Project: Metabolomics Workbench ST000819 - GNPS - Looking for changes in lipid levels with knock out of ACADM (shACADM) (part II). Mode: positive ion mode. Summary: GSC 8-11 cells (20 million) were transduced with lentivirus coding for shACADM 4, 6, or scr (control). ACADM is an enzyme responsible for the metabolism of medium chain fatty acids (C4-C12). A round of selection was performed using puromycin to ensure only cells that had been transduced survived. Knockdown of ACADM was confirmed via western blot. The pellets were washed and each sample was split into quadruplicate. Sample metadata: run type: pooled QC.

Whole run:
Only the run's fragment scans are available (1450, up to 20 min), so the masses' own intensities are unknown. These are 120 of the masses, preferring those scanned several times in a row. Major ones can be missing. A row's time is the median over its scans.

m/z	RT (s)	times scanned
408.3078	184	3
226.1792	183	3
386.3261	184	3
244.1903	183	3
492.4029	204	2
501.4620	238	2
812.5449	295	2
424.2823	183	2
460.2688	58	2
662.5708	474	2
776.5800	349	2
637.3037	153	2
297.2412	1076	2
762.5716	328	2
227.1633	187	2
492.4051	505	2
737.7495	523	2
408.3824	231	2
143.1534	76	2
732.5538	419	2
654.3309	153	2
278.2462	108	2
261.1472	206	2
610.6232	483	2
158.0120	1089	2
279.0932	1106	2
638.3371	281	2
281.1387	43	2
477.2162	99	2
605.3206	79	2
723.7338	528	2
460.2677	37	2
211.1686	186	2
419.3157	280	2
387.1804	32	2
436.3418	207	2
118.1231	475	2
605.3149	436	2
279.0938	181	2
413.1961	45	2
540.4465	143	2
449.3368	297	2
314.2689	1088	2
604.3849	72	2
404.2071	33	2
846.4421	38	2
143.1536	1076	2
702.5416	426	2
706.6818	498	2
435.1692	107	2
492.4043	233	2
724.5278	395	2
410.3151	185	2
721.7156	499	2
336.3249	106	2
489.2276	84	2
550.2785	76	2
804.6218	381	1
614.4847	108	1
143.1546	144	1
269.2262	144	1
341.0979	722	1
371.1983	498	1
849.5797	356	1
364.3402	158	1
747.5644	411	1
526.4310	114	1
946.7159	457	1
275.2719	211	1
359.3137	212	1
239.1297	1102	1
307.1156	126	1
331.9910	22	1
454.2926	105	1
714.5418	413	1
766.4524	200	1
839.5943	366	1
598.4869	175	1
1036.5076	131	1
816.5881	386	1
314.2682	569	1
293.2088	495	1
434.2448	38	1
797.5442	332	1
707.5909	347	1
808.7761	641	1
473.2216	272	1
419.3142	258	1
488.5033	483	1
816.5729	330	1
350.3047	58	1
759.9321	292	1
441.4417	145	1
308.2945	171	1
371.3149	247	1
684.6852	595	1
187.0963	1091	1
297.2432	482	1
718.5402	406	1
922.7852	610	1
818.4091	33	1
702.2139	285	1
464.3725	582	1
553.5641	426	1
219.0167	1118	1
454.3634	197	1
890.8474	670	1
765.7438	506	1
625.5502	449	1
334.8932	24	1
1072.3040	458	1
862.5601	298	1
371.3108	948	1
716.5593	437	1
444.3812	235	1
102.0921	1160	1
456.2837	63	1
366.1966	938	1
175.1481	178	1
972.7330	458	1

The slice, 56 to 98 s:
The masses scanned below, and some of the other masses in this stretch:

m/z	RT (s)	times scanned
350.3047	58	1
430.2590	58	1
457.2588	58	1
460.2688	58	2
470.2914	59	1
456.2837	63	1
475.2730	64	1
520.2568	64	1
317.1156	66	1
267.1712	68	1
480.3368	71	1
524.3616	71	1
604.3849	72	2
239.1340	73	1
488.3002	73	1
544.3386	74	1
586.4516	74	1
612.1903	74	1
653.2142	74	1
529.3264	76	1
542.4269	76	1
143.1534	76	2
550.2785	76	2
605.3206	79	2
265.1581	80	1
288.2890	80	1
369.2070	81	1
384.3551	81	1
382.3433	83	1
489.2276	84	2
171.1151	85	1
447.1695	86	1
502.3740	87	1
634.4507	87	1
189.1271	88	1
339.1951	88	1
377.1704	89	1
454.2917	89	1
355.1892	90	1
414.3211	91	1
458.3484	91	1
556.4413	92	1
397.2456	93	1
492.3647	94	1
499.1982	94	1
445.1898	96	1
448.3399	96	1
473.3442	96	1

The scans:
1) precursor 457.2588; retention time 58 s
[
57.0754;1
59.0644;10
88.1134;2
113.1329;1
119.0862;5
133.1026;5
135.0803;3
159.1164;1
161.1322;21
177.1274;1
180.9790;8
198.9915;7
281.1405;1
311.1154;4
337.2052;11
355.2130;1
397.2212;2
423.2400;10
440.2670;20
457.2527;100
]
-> By mass alone: 161.1322 C12H17+, 159.1164 C12H15+, 119.0862 C9H11+, 113.1329 C8H17+. No formula scored well. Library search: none.

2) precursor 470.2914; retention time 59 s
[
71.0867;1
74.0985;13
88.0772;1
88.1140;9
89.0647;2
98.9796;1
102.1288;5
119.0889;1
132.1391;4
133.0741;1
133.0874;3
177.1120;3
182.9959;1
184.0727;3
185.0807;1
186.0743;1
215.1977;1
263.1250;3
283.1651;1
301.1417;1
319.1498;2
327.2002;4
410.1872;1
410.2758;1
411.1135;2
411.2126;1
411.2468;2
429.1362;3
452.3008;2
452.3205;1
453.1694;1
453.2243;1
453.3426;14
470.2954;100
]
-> By mass alone: 132.1391 C7H18NO+, 102.1288 C6H16N+. No formula scored well. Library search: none.

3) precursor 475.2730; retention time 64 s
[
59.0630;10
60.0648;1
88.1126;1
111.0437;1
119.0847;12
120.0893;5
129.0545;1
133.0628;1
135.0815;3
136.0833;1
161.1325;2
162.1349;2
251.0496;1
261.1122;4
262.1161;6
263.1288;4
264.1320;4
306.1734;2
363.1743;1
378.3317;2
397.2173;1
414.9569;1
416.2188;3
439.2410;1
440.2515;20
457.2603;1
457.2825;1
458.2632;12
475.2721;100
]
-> By mass alone: 161.1325 C12H17+, 135.0815 C9H11O+, 119.0847 C9H11+. No formula scored well. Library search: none.

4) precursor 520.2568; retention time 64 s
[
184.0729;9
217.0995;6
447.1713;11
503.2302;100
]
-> Precursor loses NH3 to 503.2302. No formula scored well. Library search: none.

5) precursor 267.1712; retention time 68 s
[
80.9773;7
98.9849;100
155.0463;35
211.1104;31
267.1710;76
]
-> Assigned product ions: 211.1104 C8H20O4P+, 155.0463 C4H12O4P+, 98.9849 H4O4P+. Tributyl phosphate, CCCCOP(=O)(OCCCC)OCCCC; C12H27O4P, [M+H]+. No standard was run. Class: Organic phosphoric acids and derivatives.
Chance of each structure for C12H27O4P [M+H]+: Tributyl phosphate, CCCCOP(=O)(OCCCC)OCCCC 0.92 | something else 0.08

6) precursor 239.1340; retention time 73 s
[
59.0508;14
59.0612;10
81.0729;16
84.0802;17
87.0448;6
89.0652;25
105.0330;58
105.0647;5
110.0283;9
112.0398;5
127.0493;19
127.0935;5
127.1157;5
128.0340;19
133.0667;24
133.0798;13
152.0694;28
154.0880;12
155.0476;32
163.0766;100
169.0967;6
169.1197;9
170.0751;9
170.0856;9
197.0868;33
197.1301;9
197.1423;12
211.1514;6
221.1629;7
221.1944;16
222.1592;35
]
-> Precursor loses C3H6 to 197.0868. By mass alone: 84.0802 C5H10N+, 59.0612 C2H7N2+. No formula scored well. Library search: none.

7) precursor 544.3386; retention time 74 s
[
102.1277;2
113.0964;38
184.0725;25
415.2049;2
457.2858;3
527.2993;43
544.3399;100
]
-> Peaks explained: 184.0725 C5H15NO4P+, 113.0964 C7H13O+, 102.1277 C6H16N+. Level 3: LPC 20:4 | C28H50NO7P | [M+H]+.

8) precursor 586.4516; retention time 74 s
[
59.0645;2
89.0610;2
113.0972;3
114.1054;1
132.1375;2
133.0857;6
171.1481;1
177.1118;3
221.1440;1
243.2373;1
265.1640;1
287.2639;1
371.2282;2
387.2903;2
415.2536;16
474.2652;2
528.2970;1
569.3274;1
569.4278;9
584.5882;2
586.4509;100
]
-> Precursor loses NH3 to 569.4278. Ion formula probably C29H64NO10+. This spectrum alone may not be enough to confirm it.
Chance of each structure for C29H60O10 [M+NH4]+: CCOC(C)COC(C)COC(C)COC(C)COC(C)COC(C)COC(C)COC(C)COC(C)CO 0.15 | CCOCC(C)OCC(C)OCC(C)OCC(C)OCC(C)OCC(C)OCC(C)OCC(C)OCC(C)O 0.09 | something else 0.76

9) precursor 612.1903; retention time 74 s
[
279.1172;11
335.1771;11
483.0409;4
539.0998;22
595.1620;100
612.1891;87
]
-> Precursor loses NH3 to 595.1620. No formula scored well. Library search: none.

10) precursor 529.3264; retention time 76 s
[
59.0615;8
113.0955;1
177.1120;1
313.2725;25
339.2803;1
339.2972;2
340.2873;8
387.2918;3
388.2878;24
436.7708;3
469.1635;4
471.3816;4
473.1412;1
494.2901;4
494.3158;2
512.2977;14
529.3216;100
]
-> Precursor loses NH3 to 512.2977, H2O + NH3 to 494.2901. Formula candidates: C30H45N2O6+ 0.54. The first would be C30H41NO6 as [M+NH4]+. If C30H45N2O6+: fragment formulas: 512.2977 C30H42NO6+, 494.2901 C30H40NO5+, 313.2725 C19H37O3+. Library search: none.

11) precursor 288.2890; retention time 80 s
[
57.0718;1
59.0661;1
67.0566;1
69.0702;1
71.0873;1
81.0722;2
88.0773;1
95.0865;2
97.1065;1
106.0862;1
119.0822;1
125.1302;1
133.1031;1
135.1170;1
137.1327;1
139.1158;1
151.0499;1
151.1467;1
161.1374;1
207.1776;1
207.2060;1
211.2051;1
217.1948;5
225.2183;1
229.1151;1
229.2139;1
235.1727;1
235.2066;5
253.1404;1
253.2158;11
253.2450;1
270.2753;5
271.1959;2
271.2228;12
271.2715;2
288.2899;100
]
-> Ion formula probably C17H38NO2+. This spectrum alone may not be enough to confirm it.

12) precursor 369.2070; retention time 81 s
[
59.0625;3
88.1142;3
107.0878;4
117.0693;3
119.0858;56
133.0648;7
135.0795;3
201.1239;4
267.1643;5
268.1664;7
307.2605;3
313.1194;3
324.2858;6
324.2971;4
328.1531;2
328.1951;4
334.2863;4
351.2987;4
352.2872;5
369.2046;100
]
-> By mass alone: 119.0858 C9H11+, 117.0693 C9H9+. No formula scored well. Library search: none.

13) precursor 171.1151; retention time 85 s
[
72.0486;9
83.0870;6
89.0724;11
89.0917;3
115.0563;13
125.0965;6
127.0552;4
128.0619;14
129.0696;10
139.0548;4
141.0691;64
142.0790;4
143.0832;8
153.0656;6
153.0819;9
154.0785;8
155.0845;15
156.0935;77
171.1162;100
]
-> Precursor loses C2H4 to 143.0832. By mass alone: 141.0691 C11H9+, 129.0696 C10H9+, 125.0965 C8H13O+. No formula scored well. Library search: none.

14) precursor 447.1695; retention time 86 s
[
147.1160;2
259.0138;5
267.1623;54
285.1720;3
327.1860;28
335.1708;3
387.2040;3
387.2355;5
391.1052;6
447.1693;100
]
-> Precursor loses C4H8 to 391.1052. Formula candidates: C21H27N4O5S+ 0.15. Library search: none.

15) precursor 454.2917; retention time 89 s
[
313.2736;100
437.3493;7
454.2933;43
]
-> lysophosphatidylethanolamine; LPE 16:0; C21H44NO7P; [M+H]+.

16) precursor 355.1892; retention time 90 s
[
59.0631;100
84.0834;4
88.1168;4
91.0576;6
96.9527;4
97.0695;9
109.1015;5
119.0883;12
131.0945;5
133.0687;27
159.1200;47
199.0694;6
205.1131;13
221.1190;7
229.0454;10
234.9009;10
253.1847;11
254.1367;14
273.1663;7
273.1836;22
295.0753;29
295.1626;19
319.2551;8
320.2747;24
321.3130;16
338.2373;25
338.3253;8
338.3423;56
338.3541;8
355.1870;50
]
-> Ion formula probably C22H27O4+. Another ion of the same compound would help confirm this.

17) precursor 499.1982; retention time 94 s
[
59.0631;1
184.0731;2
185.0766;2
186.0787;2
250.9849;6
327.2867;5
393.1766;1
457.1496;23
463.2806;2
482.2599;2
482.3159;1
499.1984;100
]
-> Precursor loses C3H6 to 457.1496. Ion formula probably C22H38NaO7P2+. Another ion of the same compound would help confirm this.

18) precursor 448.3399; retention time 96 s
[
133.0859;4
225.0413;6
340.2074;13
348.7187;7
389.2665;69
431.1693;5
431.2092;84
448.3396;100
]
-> Precursor loses C3H9N to 389.2665. Ion formula probably C25H47NNaO4+.

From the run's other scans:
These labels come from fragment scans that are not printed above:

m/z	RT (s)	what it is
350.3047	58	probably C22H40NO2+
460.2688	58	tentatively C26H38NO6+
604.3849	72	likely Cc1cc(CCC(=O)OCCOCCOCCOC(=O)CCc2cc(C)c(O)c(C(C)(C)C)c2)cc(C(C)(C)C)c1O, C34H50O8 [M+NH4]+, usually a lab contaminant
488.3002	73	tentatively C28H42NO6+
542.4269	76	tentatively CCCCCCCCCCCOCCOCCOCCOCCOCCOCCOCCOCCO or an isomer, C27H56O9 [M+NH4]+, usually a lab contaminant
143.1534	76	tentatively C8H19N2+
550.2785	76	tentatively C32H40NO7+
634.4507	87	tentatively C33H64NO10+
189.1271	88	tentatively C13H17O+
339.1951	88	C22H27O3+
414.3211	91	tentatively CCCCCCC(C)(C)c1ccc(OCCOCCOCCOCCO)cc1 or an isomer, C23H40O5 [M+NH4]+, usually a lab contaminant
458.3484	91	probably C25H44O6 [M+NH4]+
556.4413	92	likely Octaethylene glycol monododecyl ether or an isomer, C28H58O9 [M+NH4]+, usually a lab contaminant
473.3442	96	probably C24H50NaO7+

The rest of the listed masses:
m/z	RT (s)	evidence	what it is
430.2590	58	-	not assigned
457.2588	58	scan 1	not assigned
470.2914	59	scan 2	not assigned
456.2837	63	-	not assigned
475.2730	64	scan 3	not assigned
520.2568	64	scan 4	not assigned
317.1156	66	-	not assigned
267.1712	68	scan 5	Tributyl phosphate, C12H27O4P [M+H]+, usually a lab contaminant
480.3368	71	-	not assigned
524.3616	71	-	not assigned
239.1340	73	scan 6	not assigned
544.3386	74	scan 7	LPC 20:4, C28H50NO7P [M+H]+
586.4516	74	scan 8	tentatively C29H64NO10+
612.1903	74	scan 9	not assigned
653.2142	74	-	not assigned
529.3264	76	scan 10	not assigned
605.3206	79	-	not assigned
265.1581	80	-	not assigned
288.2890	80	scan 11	tentatively C17H38NO2+
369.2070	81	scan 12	not assigned
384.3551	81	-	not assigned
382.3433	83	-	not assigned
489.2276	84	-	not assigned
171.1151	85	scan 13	not assigned
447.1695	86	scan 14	not assigned
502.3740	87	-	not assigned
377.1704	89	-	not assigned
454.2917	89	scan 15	LPE 16:0, C21H44NO7P [M+H]+
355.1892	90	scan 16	tentatively C22H27O4+
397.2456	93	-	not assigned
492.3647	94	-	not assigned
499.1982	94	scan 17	tentatively C22H38NaO7P2+
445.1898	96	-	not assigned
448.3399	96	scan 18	tentatively C25H47NNaO4+